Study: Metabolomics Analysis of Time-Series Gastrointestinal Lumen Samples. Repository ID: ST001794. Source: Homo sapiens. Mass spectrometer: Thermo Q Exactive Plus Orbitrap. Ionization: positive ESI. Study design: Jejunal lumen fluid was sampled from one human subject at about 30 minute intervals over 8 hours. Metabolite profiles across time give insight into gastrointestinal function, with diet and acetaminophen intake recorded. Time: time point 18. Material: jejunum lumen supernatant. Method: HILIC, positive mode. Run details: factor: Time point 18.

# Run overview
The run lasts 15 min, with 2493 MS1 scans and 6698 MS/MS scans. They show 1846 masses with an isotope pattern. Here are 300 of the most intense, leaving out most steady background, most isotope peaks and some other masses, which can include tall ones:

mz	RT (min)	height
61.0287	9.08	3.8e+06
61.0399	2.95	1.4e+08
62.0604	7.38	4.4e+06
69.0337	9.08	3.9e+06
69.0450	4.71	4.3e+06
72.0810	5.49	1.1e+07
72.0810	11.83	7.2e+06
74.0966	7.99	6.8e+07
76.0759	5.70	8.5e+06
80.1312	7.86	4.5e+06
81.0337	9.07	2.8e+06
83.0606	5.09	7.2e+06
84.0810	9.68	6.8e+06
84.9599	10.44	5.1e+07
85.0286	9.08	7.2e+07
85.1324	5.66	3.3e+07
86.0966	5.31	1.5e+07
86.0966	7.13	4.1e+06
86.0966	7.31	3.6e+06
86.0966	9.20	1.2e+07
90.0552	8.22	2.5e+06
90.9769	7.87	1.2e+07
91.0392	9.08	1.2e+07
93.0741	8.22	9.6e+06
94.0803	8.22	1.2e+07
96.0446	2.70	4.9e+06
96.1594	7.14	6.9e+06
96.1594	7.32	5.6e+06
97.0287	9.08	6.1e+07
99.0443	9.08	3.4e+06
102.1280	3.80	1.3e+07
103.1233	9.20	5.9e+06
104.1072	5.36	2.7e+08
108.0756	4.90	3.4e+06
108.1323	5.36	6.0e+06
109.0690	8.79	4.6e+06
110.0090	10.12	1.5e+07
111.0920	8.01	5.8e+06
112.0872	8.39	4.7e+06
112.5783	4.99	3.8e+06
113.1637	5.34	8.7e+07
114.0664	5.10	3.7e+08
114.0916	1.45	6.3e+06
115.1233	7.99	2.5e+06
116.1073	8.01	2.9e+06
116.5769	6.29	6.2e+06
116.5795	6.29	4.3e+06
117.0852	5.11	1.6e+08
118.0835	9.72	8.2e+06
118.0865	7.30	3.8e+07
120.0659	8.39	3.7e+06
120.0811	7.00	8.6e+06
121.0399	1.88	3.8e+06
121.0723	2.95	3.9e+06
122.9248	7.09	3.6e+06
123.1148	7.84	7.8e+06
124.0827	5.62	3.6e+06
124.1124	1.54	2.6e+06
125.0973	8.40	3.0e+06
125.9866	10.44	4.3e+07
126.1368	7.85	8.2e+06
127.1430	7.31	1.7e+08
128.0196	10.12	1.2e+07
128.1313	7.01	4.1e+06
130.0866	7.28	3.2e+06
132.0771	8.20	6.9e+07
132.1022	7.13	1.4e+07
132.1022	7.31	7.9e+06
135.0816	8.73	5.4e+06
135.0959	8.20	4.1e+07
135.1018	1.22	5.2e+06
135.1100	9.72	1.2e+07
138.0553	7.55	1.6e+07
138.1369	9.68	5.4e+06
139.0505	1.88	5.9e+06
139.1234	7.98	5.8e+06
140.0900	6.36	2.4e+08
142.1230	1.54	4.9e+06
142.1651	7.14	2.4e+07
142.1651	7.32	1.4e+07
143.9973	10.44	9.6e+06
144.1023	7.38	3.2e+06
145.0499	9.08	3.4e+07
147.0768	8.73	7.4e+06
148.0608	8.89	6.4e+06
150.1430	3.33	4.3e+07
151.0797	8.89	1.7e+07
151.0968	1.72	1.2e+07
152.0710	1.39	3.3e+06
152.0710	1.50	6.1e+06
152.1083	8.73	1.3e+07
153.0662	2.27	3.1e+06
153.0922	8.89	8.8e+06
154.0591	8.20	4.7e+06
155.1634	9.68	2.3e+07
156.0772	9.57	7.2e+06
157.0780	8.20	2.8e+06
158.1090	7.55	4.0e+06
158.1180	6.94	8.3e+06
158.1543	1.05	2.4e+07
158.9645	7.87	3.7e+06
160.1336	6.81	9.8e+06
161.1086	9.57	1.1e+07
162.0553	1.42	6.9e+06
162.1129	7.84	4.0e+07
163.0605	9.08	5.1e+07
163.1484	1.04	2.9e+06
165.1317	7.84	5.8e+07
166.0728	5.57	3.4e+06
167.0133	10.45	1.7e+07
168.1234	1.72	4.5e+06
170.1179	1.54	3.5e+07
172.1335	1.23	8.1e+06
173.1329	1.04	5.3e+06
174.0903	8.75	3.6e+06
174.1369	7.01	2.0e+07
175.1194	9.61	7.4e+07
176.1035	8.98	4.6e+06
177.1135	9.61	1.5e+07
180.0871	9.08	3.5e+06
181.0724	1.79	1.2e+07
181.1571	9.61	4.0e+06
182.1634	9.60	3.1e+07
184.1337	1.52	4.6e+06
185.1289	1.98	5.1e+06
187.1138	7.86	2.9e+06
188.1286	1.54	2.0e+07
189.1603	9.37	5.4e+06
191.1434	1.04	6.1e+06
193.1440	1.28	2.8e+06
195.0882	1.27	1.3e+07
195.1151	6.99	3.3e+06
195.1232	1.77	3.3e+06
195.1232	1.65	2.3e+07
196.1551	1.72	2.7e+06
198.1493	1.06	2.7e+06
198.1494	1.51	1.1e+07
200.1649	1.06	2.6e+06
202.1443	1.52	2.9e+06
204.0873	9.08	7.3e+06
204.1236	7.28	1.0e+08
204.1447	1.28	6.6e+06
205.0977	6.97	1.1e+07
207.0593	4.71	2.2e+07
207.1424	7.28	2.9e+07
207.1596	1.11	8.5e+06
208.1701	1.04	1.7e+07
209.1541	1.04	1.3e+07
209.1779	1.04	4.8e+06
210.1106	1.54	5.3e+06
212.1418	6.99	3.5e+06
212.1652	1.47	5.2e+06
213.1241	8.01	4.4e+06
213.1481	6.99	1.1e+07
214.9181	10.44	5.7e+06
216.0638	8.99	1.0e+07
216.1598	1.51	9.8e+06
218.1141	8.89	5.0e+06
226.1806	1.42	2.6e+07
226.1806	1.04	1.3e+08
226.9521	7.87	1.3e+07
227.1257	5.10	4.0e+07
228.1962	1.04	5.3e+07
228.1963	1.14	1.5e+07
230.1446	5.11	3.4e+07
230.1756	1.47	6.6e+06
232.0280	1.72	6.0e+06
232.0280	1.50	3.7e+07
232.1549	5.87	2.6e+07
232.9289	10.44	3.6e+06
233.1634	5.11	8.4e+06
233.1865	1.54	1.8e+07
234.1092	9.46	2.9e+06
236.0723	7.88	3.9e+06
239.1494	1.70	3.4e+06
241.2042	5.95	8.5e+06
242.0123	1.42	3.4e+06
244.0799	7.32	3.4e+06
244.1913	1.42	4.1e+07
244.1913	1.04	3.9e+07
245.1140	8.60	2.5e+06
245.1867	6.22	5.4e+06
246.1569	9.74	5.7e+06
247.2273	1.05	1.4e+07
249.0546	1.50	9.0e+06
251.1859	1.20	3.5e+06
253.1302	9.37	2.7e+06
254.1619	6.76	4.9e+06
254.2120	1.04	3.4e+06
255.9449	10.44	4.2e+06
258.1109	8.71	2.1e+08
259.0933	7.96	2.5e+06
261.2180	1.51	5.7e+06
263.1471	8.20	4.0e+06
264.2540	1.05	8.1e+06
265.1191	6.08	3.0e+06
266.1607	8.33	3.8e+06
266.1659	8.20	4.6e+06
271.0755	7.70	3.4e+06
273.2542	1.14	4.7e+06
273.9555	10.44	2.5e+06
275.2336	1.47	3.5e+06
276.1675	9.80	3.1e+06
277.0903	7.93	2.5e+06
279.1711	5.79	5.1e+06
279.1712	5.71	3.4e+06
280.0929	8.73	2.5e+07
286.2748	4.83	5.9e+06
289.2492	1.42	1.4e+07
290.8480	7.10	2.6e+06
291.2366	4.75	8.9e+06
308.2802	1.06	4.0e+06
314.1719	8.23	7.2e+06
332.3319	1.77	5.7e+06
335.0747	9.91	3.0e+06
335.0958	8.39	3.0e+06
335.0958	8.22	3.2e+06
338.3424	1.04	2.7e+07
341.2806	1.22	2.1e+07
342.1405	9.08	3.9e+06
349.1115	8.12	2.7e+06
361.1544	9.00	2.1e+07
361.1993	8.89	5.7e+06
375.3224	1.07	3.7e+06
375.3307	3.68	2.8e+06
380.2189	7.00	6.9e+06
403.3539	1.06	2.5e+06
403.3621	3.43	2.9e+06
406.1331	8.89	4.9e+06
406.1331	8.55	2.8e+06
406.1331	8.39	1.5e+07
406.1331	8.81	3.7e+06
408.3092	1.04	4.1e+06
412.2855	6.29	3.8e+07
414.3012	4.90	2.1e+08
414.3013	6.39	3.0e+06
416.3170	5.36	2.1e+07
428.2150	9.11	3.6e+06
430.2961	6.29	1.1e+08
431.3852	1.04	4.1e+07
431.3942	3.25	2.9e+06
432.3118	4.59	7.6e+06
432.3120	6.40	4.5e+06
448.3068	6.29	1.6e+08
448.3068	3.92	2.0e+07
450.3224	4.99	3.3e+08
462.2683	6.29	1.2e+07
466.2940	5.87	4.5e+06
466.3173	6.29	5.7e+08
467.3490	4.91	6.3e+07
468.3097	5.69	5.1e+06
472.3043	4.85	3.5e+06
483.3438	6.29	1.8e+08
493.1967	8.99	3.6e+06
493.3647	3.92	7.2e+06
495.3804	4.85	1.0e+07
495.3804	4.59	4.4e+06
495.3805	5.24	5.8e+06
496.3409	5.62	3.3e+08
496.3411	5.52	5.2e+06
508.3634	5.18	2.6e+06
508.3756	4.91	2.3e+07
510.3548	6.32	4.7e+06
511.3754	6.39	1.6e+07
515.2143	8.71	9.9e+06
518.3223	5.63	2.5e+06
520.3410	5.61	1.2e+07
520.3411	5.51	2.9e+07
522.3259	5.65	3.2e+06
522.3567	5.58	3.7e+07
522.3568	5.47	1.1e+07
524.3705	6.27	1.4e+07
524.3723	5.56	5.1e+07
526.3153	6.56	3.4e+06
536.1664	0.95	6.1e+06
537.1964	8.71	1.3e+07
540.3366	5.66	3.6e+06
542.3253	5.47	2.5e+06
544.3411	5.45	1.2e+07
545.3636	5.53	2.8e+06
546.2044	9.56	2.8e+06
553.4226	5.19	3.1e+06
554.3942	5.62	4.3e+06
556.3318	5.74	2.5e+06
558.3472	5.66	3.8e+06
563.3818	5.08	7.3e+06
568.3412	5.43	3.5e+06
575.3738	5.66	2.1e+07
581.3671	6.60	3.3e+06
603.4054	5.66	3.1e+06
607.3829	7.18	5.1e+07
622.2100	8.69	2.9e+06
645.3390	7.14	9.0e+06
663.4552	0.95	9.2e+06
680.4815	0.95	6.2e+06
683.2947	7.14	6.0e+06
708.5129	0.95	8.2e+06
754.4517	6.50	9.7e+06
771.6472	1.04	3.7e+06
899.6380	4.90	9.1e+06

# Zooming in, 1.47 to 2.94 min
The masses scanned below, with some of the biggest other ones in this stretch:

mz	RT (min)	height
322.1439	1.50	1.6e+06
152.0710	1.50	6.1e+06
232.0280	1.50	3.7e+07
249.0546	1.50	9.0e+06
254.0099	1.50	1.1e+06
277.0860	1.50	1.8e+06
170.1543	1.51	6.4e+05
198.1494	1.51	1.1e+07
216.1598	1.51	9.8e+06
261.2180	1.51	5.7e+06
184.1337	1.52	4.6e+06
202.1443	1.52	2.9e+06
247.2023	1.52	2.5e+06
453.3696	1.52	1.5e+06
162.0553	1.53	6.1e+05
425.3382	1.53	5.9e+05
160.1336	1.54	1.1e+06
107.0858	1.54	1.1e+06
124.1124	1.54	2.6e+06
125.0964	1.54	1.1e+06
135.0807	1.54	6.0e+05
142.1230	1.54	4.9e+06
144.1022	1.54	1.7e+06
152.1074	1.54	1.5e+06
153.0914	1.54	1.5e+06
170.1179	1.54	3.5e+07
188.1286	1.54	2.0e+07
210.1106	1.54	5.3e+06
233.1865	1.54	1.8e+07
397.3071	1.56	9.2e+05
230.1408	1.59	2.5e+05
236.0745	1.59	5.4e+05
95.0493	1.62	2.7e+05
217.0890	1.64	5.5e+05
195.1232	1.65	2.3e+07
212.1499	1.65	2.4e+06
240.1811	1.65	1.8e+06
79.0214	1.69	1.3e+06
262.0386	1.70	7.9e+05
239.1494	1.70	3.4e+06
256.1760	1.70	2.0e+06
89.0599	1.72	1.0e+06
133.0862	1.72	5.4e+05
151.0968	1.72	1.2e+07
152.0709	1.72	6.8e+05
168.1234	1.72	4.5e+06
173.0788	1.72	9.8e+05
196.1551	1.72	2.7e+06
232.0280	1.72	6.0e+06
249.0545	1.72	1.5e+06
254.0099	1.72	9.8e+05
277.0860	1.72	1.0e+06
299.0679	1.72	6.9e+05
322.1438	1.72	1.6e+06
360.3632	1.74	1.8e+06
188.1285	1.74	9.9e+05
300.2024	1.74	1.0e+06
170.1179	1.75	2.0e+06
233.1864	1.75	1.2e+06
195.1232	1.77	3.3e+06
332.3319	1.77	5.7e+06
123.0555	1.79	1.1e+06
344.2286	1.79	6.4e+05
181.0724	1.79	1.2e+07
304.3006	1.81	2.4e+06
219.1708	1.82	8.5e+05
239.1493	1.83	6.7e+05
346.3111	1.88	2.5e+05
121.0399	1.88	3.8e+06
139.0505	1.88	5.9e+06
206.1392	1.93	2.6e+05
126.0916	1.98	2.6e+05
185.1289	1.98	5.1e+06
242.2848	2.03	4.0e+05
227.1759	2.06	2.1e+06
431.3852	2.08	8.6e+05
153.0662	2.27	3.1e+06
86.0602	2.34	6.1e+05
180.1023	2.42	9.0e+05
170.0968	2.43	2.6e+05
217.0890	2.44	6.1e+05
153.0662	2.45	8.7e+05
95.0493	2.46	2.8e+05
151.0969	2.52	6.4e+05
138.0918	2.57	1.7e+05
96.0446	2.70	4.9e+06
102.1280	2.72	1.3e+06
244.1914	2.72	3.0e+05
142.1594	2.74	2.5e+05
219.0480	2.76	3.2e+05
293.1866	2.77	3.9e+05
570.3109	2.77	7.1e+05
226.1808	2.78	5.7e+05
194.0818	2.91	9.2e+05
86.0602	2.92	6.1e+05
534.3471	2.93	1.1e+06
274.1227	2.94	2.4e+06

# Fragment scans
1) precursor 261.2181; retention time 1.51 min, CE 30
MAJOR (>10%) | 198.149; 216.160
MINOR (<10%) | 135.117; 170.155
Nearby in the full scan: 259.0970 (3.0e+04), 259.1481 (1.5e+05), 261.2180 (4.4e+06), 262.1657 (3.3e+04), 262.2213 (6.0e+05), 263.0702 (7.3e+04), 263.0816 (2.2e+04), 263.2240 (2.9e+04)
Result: Likely formula C13H25NO3 ([M+NH4]+, ion C13H29N2O3+).
Chance of each structure for C13H25NO3 [M+NH4]+:
CN(C)C(=O)CCCCCCCCCC(=O)O (in silico): 17%
11-(ethylamino)-11-oxoundecanoic acid, CCNC(=O)CCCCCCCCCC(=O)O: 5%
other: 78%
Fragment ions:
m/z 216.160 C11H22NO3+ loss of C2H7N
m/z 198.149 C11H20NO2+
m/z 135.117 C10H15+

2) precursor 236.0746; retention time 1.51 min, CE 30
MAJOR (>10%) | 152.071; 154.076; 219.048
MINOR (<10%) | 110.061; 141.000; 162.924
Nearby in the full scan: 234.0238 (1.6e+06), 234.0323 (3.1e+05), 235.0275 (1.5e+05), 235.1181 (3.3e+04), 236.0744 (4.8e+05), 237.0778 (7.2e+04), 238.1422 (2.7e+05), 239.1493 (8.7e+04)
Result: Best ion formula, uncertain: C12H14NO2S+.
Fragment ions:
m/z 219.048 C12H11O2S+ loss of NH3
m/z 152.071 C8H10NO2+ loss of C4H4S
m/z 141.000 C6H5O2S+ loss of C6H9N
m/z 110.061 C6H8NO+

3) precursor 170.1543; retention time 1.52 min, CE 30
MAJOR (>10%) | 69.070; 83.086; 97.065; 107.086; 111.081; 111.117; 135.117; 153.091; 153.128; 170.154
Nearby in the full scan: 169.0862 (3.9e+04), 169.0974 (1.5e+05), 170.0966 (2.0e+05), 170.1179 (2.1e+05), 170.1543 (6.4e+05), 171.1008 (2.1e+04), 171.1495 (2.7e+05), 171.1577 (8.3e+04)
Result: Ion formula C10H20NO+; adduct and structure open.
Fragment ions:
m/z 170.154 precursor
m/z 153.128 C10H17O+ loss of NH3
m/z 135.117 C10H15+ loss of H2O + NH3
m/z 111.117 C8H15+ loss of C2H5NO
m/z 111.081 C7H11O+ loss of C3H9N
m/z 107.086 C8H11+
m/z 97.065 C6H9O+ loss of C4H11N
m/z 83.086 C6H11+ loss of C4H9NO
m/z 69.070 C5H9+

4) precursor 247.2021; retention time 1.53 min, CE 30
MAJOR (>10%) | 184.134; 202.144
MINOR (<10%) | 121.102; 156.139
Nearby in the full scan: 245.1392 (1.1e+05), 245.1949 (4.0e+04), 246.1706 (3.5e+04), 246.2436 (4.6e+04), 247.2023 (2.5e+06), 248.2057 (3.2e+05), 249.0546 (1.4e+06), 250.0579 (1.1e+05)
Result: Ion formula C12H27N2O3+; adduct and structure open.
Fragment ions:
m/z 202.144 C10H20NO3+ loss of C2H7N
m/z 184.134 C10H18NO2+
m/z 121.102 C9H13+

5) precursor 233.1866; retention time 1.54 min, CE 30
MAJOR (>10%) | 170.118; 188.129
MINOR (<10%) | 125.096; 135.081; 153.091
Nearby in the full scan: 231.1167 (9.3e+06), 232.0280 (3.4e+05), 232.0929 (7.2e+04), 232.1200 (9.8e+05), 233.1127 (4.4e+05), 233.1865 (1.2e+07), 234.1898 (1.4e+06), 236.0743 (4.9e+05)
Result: Likely formula C11H21NO3 ([M+NH4]+, ion C11H25N2O3+).
Chance of each structure for C11H21NO3 [M+NH4]+:
CN(C)C(=O)CCCCCCCC(=O)O (in silico): 8%
ethyl 9-amino-9-oxononanoate, CCOC(=O)CCCCCCCC(N)=O: 6%
other: 86%
Fragment ions:
m/z 188.129 C9H18NO3+ loss of C2H7N
m/z 170.118 C9H16NO2+
m/z 125.096 C8H13O+

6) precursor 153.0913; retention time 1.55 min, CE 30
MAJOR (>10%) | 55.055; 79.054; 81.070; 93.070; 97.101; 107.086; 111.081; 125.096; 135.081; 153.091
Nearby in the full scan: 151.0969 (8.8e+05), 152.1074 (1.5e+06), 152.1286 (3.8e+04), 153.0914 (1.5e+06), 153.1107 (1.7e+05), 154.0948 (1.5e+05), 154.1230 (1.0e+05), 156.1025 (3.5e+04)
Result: Ion formula C9H13O2+; adduct and structure open. May be an in-source fragment.
Fragment ions:
m/z 153.091 precursor
m/z 135.081 C9H11O+ loss of H2O
m/z 125.096 C8H13O+ loss of CO
m/z 111.081 C7H11O+ loss of C2H2O
m/z 107.086 C8H11+ loss of CH2O2
m/z 97.101 C7H13+ loss of C2O2
m/z 93.070 C7H9+ loss of C2H4O2
m/z 81.070 C6H9+ loss of C3H4O2
m/z 79.054 C6H7+ loss of C3H6O2
m/z 55.055 C4H7+ loss of C5H6O2

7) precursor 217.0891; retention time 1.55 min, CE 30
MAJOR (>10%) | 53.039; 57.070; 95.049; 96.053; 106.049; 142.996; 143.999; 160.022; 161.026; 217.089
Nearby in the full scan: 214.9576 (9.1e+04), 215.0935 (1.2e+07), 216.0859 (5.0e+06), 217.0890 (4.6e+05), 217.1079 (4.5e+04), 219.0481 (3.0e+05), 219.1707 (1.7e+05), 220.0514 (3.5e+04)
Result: Likely magnesium adduct ion: MgC4H16N3O4Na+.

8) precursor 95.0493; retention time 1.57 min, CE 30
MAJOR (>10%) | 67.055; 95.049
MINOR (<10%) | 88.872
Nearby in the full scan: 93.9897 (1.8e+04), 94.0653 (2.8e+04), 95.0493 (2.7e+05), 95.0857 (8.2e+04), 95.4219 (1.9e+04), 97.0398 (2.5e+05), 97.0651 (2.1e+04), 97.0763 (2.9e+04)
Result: Ion formula C6H7O+; adduct and structure open. This scan alone may not settle the call.
Fragment ions:
m/z 95.049 precursor
m/z 67.055 C5H7+ loss of CO

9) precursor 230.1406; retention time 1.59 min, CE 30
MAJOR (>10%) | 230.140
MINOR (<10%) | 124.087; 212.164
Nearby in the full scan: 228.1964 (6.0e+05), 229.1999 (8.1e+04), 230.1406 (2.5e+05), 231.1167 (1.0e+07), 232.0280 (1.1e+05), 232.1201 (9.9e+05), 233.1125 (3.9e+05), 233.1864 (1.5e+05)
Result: Best ion formula, uncertain: C12H16N5+. This scan alone may not settle the call.
Fragment ions:
m/z 230.140 precursor
m/z 124.087 C6H10N3+

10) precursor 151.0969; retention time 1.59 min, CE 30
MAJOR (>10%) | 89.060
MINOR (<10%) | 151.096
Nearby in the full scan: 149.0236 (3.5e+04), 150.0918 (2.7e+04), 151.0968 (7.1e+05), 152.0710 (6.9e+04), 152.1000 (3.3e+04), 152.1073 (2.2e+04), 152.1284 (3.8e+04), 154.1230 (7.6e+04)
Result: Likely Triethylene glycol, OCCOCCOCCO (C6H14O4, [M+H]+). Likely class: Organooxygen compounds.
Chance of each structure for C6H14O4 [M+H]+:
Triethylene glycol, OCCOCCOCCO: 81%
other: 19%
Fragment ions:
m/z 151.096 precursor
m/z 89.060 C4H9O2+ loss of C2H6O2

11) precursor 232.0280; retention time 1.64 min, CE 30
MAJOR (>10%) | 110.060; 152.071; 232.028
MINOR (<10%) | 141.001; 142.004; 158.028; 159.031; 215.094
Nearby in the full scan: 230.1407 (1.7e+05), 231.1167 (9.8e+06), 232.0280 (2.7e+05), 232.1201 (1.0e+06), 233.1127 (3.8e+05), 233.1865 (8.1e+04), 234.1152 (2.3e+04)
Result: Likely Paracetamol sulfate, CC(=O)Nc1ccc(OS(=O)(=O)O)cc1 (C8H9NO5S, [M+H]+). Likely class: Organic sulfuric acids and derivatives. The spectrum may be mixed.
Chance of each structure for C8H9NO5S [M+H]+:
Paracetamol sulfate, CC(=O)Nc1ccc(OS(=O)(=O)O)cc1: 86%
other: 14%
Fragment ions:
m/z 232.028 precursor
m/z 158.028 C6H8NO2S+ loss of C2H2O3
m/z 152.071 C8H10NO2+ loss of SO3
m/z 110.060 C6H8NO+

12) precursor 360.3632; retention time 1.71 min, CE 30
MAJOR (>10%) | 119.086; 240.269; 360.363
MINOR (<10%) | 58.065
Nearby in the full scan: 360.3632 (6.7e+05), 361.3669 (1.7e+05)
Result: Tentatively (4-ethylphenyl)methyl-dimethyl-tetradecylazanium, CCCCCCCCCCCCCC[N+](C)(C)Cc1ccc(CC)cc1 or a related isomer (C25H46N, [M]+). Likely class: Benzene and substituted derivatives.
Fragment ions:
m/z 360.363 precursor
m/z 240.269 C16H34N+
m/z 119.086 C9H11+
m/z 58.065 C3H8N+

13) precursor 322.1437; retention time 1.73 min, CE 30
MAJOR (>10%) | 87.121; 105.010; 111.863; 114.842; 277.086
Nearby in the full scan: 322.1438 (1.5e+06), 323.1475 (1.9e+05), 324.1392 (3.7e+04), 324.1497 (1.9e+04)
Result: Neutral losses: C2H7N to 277.086. Formula: undetermined. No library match.

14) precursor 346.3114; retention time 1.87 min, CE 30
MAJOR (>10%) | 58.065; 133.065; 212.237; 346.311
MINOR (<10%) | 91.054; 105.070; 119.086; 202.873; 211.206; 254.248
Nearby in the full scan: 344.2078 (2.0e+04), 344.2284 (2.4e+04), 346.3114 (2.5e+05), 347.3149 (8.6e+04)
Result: Likely formula C23H40NO ([M]+, ion C23H40NO+). Likely class: Benzene and substituted derivatives.
Chance of each structure for C23H40NO [M]+:
CCCCCCCCCCCC[N+](C)(C)Cc1ccc(C(C)=O)cc1 (in silico): 20%
dodecyl-dimethyl-[(2R)-1-oxo-1-phenylpropan-2-yl]azanium, CCCCCCCCCCCC[N+](C)(C)C(C)C(=O)c1ccccc1: 3%
other: 77%
Fragment ions:
m/z 346.311 precursor
m/z 254.248 C16H32NO+ loss of C7H8
m/z 212.237 C14H30N+
m/z 211.206 C14H27O+
m/z 133.065 C9H9O+
m/z 119.086 C9H11+
m/z 105.070 C8H9+
m/z 91.054 C7H7+
m/z 58.065 C3H8N+

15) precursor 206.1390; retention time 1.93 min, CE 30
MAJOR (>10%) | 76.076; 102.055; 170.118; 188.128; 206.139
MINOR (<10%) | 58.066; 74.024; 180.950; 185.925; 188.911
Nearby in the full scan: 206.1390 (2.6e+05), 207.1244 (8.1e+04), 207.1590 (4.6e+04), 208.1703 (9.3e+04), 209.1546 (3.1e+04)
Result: Level 2: Dexpanthenol | C9H19NO4 | [M+H]+ | CC(C)(CO)C(O)C(=O)NCCCO.
Fragment ions:
m/z 206.139 precursor
m/z 188.128 C9H18NO3+ loss of H2O
m/z 170.118 C9H16NO2+ loss of 2 H2O
m/z 102.055 C4H8NO2+
m/z 76.076 C3H10NO+
m/z 74.024 C2H4NO2+
m/z 58.066 C3H8N+

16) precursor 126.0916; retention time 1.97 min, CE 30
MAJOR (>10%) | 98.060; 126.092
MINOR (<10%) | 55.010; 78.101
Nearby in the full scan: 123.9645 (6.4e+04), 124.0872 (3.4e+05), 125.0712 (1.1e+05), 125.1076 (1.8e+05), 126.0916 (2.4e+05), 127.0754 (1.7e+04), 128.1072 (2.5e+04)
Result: Ion formula C7H12NO+; adduct and structure open. May be an in-source fragment.
Fragment ions:
m/z 126.092 precursor
m/z 98.060 C5H8NO+ loss of C2H4

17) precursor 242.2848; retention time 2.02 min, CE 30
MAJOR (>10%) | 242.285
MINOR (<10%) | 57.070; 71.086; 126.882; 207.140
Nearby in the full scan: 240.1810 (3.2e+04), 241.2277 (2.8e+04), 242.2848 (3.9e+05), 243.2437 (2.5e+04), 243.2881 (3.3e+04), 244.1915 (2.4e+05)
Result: Ion formula C16H36N+; adduct and structure open. Likely class: Organonitrogen compounds.
Fragment ions:
m/z 242.285 precursor
m/z 71.086 C5H11+
m/z 57.070 C4H9+

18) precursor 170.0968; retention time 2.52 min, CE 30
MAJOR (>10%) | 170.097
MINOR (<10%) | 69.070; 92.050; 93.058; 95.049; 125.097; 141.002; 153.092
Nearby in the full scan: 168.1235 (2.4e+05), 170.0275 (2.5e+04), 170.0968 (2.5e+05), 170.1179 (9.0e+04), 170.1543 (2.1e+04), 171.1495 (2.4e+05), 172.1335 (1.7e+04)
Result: Ion formula C12H12N+; adduct and structure open.

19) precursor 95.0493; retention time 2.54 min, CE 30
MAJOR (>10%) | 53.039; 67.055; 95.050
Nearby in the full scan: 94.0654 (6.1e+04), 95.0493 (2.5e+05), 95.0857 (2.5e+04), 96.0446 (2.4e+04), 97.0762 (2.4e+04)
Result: Likely formula C6H6O ([M+H]+, ion C6H7O+).
Chance of each structure for C6H6O [M+H]+:
Phenol, Oc1ccccc1: 41%
bicyclo[2.2.0]hex-5-en-2-one, O=C1CC2C=CC12: 4%
other: 55%
Fragment ions:
m/z 95.050 precursor
m/z 67.055 C5H7+ loss of CO
m/z 53.039 C4H5+ loss of C2H2O

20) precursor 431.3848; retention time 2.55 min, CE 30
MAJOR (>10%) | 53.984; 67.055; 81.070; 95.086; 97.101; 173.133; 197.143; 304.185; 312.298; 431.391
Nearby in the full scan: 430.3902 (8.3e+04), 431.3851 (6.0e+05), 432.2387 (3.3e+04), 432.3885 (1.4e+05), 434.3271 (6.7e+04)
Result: Low-mass fragments fit 173.133 C13H17+, 97.101 C7H13+, 95.086 C7H11+, 81.070 C6H9+, 67.055 C5H7+. Formula: undetermined. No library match.

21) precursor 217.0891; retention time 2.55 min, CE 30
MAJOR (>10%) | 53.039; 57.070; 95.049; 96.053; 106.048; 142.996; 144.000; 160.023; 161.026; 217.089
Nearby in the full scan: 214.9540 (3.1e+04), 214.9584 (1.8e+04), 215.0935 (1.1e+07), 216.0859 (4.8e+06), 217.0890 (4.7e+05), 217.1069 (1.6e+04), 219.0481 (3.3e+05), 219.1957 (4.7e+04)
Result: Likely magnesium adduct ion: MgC4H16N3O4Na+.

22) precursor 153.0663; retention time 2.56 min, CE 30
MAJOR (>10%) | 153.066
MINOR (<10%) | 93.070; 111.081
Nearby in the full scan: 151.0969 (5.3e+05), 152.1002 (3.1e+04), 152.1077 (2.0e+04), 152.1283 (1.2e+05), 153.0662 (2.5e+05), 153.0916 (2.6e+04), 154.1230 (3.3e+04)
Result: Ion formula C7H9N2O2+; adduct and structure open. This scan alone may not settle the call.

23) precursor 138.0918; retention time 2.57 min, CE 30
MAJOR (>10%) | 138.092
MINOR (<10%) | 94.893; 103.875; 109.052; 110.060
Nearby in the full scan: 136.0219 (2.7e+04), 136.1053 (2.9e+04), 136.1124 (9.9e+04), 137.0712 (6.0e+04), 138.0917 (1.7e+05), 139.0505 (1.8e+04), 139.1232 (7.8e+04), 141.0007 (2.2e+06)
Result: Likely formula C8H11NO ([M+H]+, ion C8H12NO+).
Fragment ions:
m/z 138.092 precursor
m/z 110.060 C6H8NO+ loss of C2H4
m/z 109.052 C6H7NO+•

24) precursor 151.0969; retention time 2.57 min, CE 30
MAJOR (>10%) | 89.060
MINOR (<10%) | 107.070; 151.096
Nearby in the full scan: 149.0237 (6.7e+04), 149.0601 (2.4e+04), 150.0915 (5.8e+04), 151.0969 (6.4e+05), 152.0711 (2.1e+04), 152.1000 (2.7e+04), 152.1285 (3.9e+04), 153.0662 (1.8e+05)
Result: Likely formula C6H14O4 ([M+H]+, ion C6H15O4+).
Chance of each structure for C6H14O4 [M+H]+:
Triethylene glycol, OCCOCCOCCO: 39%
other: 61%
Fragment ions:
m/z 151.096 precursor
m/z 89.060 C4H9O2+ loss of C2H6O2

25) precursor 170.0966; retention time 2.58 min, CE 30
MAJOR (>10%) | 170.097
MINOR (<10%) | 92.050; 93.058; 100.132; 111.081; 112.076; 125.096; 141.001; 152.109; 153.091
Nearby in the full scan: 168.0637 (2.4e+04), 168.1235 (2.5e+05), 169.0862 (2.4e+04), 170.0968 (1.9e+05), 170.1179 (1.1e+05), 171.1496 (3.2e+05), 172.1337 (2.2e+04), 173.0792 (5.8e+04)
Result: Ion formula C12H12N+; adduct and structure open.

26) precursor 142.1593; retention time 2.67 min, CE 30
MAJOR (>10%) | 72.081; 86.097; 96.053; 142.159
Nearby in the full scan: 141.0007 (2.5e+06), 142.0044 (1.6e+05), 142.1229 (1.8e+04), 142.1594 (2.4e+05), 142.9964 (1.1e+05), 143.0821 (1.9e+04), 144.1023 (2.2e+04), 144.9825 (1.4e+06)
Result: Ion formula C9H20N+; adduct and structure open.
Fragment ions:
m/z 142.159 precursor
m/z 86.097 C5H12N+ loss of C4H8
m/z 72.081 C4H10N+ loss of C5H10

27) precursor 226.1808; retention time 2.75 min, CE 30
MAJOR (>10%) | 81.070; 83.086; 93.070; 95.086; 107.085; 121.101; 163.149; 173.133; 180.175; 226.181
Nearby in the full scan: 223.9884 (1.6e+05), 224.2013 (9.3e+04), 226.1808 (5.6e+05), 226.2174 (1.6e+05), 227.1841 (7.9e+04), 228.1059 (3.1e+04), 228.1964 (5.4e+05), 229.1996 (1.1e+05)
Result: Ion formula C13H24NO2+; adduct and structure open.
Fragment ions:
m/z 226.181 precursor
m/z 180.175 C12H22N+ loss of CH2O2
m/z 173.133 C13H17+ loss of 2 H2O + NH3
m/z 163.149 C12H19+ loss of CH5NO2
m/z 121.101 C9H13+
m/z 107.085 C8H11+
m/z 95.086 C7H11+
m/z 93.070 C7H9+
m/z 83.086 C6H11+
m/z 81.070 C6H9+

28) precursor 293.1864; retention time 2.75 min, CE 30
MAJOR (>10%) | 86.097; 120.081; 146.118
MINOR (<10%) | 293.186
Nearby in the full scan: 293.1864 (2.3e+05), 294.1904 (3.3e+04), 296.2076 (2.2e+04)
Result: Likely formula C16H24N2O3 ([M+H]+, ion C16H25N2O3+). Likely class: Carboxylic acids and derivatives.
Chance of each structure for C16H24N2O3 [M+H]+:
COC(=O)C(CC(C)C)NC(=O)C(N)Cc1ccccc1: 46%
COC(=O)C(Cc1ccccc1)NC(=O)C(N)CC(C)C: 7%
CCC(C)C(NC(=O)C(N)Cc1ccccc1)C(=O)OC (in silico): 3%
other: 44%
Fragment ions:
m/z 293.186 precursor
m/z 146.118 C7H16NO2+
m/z 120.081 C8H10N+
m/z 86.097 C5H12N+

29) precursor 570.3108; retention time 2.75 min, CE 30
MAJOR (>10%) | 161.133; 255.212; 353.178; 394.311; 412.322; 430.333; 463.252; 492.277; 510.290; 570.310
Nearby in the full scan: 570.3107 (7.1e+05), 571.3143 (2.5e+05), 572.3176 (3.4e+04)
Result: Likely formula C29H47NO8S ([M+H]+, ion C29H48NO8S+). Likely class: Steroids and steroid derivatives.
Fragment ions:
m/z 570.310 precursor
m/z 510.290 C27H44NO6S+ loss of C2H4O2
m/z 463.252 C26H39O5S+
m/z 430.333 C27H44NO3+
m/z 412.322 C27H42NO2+
m/z 394.311 C27H40NO+
m/z 255.212 C19H27+
m/z 161.133 C12H17+

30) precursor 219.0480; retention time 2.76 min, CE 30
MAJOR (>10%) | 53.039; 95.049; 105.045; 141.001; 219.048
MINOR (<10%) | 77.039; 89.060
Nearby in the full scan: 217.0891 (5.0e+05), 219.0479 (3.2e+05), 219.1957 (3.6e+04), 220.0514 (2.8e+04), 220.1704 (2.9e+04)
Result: Likely formula C12H10O2S ([M+H]+, ion C12H11O2S+). Likely class: Benzene and substituted derivatives.
Chance of each structure for C12H10O2S [M+H]+:
Diphenylsulfone, O=S(=O)(c1ccccc1)c1ccccc1: 45%
other: 55%
Fragment ions:
m/z 219.048 precursor
m/z 141.001 C6H5O2S+ loss of C6H6
m/z 95.049 C6H7O+
m/z 53.039 C4H5+

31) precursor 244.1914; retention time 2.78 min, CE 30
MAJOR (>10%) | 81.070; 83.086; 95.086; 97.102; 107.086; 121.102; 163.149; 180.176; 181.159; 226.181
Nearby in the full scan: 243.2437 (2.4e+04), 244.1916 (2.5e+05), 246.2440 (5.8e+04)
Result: Likely formula C13H25NO3 ([M+H]+, ion C13H26NO3+). Likely class: Fatty Acyls.
Chance of each structure for C13H25NO3 [M+H]+:
12-formamidododecanoic acid, O=CNCCCCCCCCCCCC(=O)O: 16%
N-Undecanoylglycine, CCCCCCCCCCC(=O)NCC(=O)O: 9%
13-amino-13-oxotridecanoic acid, NC(=O)CCCCCCCCCCCC(=O)O (in silico): 3%
other: 72%
Fragment ions:
m/z 226.181 C13H24NO2+ loss of H2O
m/z 181.159 C12H21O+ loss of CH5NO2
m/z 180.176 C12H22N+ loss of CH2O2 + H2O
m/z 163.149 C12H19+
m/z 121.102 C9H13+
m/z 107.086 C8H11+
m/z 97.102 C7H13+
m/z 95.086 C7H11+
m/z 83.086 C6H11+
m/z 81.070 C6H9+

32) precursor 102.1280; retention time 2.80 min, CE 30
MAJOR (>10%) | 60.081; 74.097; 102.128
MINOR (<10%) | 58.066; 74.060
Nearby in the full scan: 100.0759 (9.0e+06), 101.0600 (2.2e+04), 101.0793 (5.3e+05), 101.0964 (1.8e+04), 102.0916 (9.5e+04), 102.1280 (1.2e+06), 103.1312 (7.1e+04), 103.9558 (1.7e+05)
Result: Ion formula C6H16N+; adduct and structure open.
Fragment ions:
m/z 102.128 precursor
m/z 74.097 C4H12N+ loss of C2H4
m/z 60.081 C3H10N+ loss of C3H6
m/z 58.066 C3H8N+ loss of C3H8

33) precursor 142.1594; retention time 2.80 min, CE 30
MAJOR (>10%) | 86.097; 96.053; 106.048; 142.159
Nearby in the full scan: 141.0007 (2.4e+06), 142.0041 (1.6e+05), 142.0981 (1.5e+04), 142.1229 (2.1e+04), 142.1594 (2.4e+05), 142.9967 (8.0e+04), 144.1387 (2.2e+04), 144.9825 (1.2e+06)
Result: Ion formula C9H20N+; adduct and structure open.
Fragment ions:
m/z 142.159 precursor
m/z 86.097 C5H12N+ loss of C4H8

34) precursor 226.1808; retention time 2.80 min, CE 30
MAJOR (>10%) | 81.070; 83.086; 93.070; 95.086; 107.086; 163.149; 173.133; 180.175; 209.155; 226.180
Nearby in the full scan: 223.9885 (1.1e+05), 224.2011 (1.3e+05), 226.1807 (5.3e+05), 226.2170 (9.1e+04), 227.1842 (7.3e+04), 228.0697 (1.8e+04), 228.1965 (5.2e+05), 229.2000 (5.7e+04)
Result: Ion formula C13H24NO2+; adduct and structure open.
Fragment ions:
m/z 226.180 precursor
m/z 209.155 C13H21O2+ loss of NH3
m/z 180.175 C12H22N+ loss of CH2O2
m/z 173.133 C13H17+ loss of 2 H2O + NH3
m/z 163.149 C12H19+ loss of CH5NO2
m/z 107.086 C8H11+
m/z 95.086 C7H11+
m/z 93.070 C7H9+
m/z 83.086 C6H11+
m/z 81.070 C6H9+

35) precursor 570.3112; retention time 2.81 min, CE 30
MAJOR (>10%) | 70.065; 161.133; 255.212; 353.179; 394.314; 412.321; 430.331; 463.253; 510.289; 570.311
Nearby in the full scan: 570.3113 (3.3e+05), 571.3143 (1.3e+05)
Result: Likely formula C29H47NO8S ([M+H]+, ion C29H48NO8S+).
Fragment ions:
m/z 570.311 precursor
m/z 510.289 C27H44NO6S+ loss of C2H4O2
m/z 463.253 C26H39O5S+
m/z 412.321 C27H42NO2+
m/z 394.314 C24H44NOS+
m/z 353.179 C19H29O4S+
m/z 255.212 C19H27+
m/z 161.133 C12H17+
m/z 70.065 C4H8N+

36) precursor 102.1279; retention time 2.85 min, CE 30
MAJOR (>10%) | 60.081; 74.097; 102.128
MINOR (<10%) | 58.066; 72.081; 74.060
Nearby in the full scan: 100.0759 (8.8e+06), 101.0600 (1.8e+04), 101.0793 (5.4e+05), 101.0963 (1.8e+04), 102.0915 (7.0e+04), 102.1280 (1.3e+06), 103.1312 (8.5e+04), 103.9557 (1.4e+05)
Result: Ion formula C6H16N+; adduct and structure open. Likely class: Organonitrogen compounds.
Fragment ions:
m/z 102.128 precursor
m/z 74.097 C4H12N+ loss of C2H4
m/z 72.081 C4H10N+ loss of C2H6
m/z 60.081 C3H10N+ loss of C3H6
m/z 58.066 C3H8N+ loss of C3H8

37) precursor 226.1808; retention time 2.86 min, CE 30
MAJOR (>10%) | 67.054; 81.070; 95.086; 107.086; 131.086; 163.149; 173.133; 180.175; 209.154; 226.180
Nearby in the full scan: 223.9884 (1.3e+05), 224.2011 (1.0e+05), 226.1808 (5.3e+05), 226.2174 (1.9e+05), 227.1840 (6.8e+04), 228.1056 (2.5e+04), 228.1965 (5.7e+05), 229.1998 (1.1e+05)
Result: Ion formula C13H24NO2+; adduct and structure open.
Fragment ions:
m/z 226.180 precursor
m/z 209.154 C13H21O2+ loss of NH3
m/z 180.175 C12H22N+ loss of CH2O2
m/z 173.133 C13H17+ loss of 2 H2O + NH3
m/z 163.149 C12H19+ loss of CH5NO2
m/z 131.086 C10H11+
m/z 107.086 C8H11+
m/z 95.086 C7H11+
m/z 81.070 C6H9+
m/z 67.054 C5H7+

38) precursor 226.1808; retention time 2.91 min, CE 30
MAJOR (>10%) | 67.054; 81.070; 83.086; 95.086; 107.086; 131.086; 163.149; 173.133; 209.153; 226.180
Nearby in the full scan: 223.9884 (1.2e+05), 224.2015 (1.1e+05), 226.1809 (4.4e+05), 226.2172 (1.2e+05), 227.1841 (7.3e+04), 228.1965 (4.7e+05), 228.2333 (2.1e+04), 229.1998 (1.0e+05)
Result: Ion formula C13H24NO2+; adduct and structure open.
Fragment ions:
m/z 226.180 precursor
m/z 209.153 C13H21O2+ loss of NH3
m/z 173.133 C13H17+ loss of 2 H2O + NH3
m/z 163.149 C12H19+ loss of CH5NO2
m/z 131.086 C10H11+
m/z 107.086 C8H11+
m/z 95.086 C7H11+
m/z 83.086 C6H11+
m/z 81.070 C6H9+
m/z 67.054 C5H7+

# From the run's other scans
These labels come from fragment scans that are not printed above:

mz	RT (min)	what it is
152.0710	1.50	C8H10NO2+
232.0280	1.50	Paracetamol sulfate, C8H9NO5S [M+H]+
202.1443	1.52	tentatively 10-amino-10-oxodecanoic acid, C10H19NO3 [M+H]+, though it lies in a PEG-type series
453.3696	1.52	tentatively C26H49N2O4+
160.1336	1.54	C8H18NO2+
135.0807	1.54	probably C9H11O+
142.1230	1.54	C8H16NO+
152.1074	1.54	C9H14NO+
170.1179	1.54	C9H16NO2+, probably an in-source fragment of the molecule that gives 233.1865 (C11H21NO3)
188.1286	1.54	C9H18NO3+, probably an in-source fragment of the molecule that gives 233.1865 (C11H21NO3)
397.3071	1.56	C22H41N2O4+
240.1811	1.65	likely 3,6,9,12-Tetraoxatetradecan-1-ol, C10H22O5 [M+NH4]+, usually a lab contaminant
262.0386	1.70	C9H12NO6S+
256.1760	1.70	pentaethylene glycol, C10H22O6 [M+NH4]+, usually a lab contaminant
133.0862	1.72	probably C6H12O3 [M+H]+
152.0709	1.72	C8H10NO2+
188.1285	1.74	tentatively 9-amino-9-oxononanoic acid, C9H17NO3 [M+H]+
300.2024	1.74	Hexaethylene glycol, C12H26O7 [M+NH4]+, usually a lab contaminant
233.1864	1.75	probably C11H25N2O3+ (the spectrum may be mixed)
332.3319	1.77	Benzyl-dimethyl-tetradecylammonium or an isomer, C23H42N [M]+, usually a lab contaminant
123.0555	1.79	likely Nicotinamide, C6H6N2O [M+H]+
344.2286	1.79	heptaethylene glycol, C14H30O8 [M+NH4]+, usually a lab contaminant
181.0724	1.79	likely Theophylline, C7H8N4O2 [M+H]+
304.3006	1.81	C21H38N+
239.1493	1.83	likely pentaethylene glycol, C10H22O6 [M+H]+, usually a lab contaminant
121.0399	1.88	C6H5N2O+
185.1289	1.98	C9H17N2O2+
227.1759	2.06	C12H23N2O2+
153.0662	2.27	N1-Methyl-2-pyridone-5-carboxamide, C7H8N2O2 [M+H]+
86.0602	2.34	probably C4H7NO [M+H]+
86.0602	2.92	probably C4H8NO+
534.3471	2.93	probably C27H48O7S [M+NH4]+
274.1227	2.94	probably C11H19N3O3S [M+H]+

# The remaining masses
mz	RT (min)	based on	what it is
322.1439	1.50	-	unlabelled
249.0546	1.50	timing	probably [M+NH4]+ of the molecule that gives 232.0280 (Paracetamol sulfate)
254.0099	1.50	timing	probably [M+Na]+ of the molecule that gives 232.0280 (Paracetamol sulfate)
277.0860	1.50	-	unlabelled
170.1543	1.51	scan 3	C10H20NO+
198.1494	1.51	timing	probably an in-source fragment of the molecule that gives 261.2180 (C13H25NO3)
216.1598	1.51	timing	probably an in-source fragment of the molecule that gives 261.2180 (C13H25NO3)
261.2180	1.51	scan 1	probably C13H25NO3 [M+NH4]+
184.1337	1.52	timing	probably [M+H-H2O]+ of the molecule that gives 202.1443 (tentatively 10-amino-10-oxodecanoic acid), though it lies in a PEG-type series
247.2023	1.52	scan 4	C12H27N2O3+
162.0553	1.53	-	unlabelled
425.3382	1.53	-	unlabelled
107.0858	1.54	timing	probably [M+H-2H2O]+ of the molecule that gives 160.1336 (C8H14O2)
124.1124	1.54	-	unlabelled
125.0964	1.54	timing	probably [M+H-H2O]+ of the molecule that gives 160.1336 (C8H14O2)
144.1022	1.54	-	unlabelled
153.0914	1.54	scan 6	C9H13O2+
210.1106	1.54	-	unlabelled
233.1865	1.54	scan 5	probably C11H21NO3 [M+NH4]+
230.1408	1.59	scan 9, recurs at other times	tentatively C12H16N5+ (perhaps background, or a peak's tail)
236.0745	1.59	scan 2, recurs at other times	tentatively C12H14NO2S+ (perhaps background, or a peak's tail)
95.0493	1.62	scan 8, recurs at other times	probably C6H7O+ (perhaps background, or a peak's tail)
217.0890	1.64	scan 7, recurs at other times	probably a magnesium adduct ion (perhaps background, or a peak's tail)
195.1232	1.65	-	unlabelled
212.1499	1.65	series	likely a PEG-type polymer or detergent, in a series with steps of C2H4O
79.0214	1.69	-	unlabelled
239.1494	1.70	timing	probably [M+H]+ of the molecule that gives 256.1760 (pentaethylene glycol), usually a lab contaminant
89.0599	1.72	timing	probably an in-source fragment of the molecule that gives 151.0968 (likely Triethylene glycol), usually a lab contaminant
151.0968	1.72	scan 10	likely Triethylene glycol, C6H14O4 [M+H]+, usually a lab contaminant
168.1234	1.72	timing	probably [M+NH4]+ of the molecule that gives 151.0968 (likely Triethylene glycol), usually a lab contaminant
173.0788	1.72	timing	probably [M+Na]+ of the molecule that gives 151.0968 (likely Triethylene glycol), usually a lab contaminant
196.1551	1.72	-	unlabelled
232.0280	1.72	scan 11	likely Paracetamol sulfate, C8H9NO5S [M+H]+ (the spectrum may be mixed)
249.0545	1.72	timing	probably [M+NH4]+ of the molecule that gives 232.0280 (likely Paracetamol sulfate)
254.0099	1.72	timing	probably [M+Na]+ of the molecule that gives 232.0280 (likely Paracetamol sulfate)
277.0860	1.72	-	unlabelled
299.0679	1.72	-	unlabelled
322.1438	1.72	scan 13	unlabelled
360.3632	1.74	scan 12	tentatively (4-ethylphenyl)methyl-dimethyl-tetradecylazanium or an isomer, C25H46N [M]+, usually a lab contaminant
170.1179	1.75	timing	probably [M+H-H2O]+ of the molecule that gives 188.1285 (tentatively 9-amino-9-oxononanoic acid)
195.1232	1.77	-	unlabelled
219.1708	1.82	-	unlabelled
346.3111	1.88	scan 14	probably C23H40NO [M]+
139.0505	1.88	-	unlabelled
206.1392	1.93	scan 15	putatively Dexpanthenol, C9H19NO4 [M+H]+
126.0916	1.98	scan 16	C7H12NO+
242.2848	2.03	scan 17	C16H36N+
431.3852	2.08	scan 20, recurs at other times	unlabelled (perhaps background, or a peak's tail)
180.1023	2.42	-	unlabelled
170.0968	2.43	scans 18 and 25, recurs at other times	probably C12H12N+ (perhaps background, or a peak's tail)
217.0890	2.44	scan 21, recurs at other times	probably a magnesium adduct ion (perhaps background, or a peak's tail)
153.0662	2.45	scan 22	probably C7H9N2O2+
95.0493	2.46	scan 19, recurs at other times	probably C6H6O [M+H]+ (perhaps background, or a peak's tail)
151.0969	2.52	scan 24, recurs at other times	probably C6H14O4 [M+H]+ (perhaps background, or a peak's tail)
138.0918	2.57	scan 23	probably C8H11NO [M+H]+
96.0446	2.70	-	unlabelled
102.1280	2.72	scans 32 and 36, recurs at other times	C6H16N+ (perhaps background, or a peak's tail)
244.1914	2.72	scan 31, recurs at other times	probably C13H25NO3 [M+H]+ (perhaps background, or a peak's tail)
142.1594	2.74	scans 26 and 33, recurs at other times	C9H20N+ (perhaps background, or a peak's tail)
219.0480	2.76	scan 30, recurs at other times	probably C12H10O2S [M+H]+ (perhaps background, or a peak's tail)
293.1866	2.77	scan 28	probably C16H24N2O3 [M+H]+
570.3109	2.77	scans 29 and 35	probably C29H47NO8S [M+H]+
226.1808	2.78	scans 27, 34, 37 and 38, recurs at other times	C13H24NO2+ (perhaps background, or a peak's tail)
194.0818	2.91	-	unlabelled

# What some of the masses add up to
- At 1.50 min, 3 masses probably come from one molecule, Paracetamol sulfate (C8H9NO5S): 232.0280 [M+H]+, 254.0099 [M+Na]+ and 249.0546 [M+NH4]+.
- At 1.51 min, 3 masses probably come from one molecule, C13H25NO3: 261.2180 [M+NH4]+, 198.1494 fragment and 216.1598 fragment.
- At 1.52 min, 2 masses probably come from one molecule, tentatively 10-amino-10-oxodecanoic acid (C10H19NO3), though it lies in a PEG-type series: 202.1443 [M+H]+ and 184.1337 [M+H-H2O]+.
- At 1.54 min, 3 masses probably come from one molecule, C8H14O2: 160.1336 [M+NH4]+, 125.0964 [M+H-H2O]+ and 107.0858 [M+H-2H2O]+.
- At 1.54 min, 3 masses probably come from one molecule, C11H21NO3: 233.1865 [M+NH4]+, 170.1179 fragment and 188.1286 fragment.
- At 1.70 min, 2 masses probably come from one molecule, pentaethylene glycol (C10H22O6), usually a lab contaminant: 256.1760 [M+NH4]+ and 239.1494 [M+H]+.
- At 1.72 min, 4 masses probably come from one molecule, likely Triethylene glycol (C6H14O4), usually a lab contaminant: 151.0968 [M+H]+, 173.0788 [M+Na]+, 168.1234 [M+NH4]+ and 89.0599 fragment.
- At 1.72 min, 3 masses probably come from one molecule, likely Paracetamol sulfate (C8H9NO5S): 232.0280 [M+H]+, 254.0099 [M+Na]+ and 249.0545 [M+NH4]+.
- At 1.74 min, 2 masses probably come from one molecule, tentatively 9-amino-9-oxononanoic acid (C9H17NO3): 188.1285 [M+H]+ and 170.1179 [M+H-H2O]+.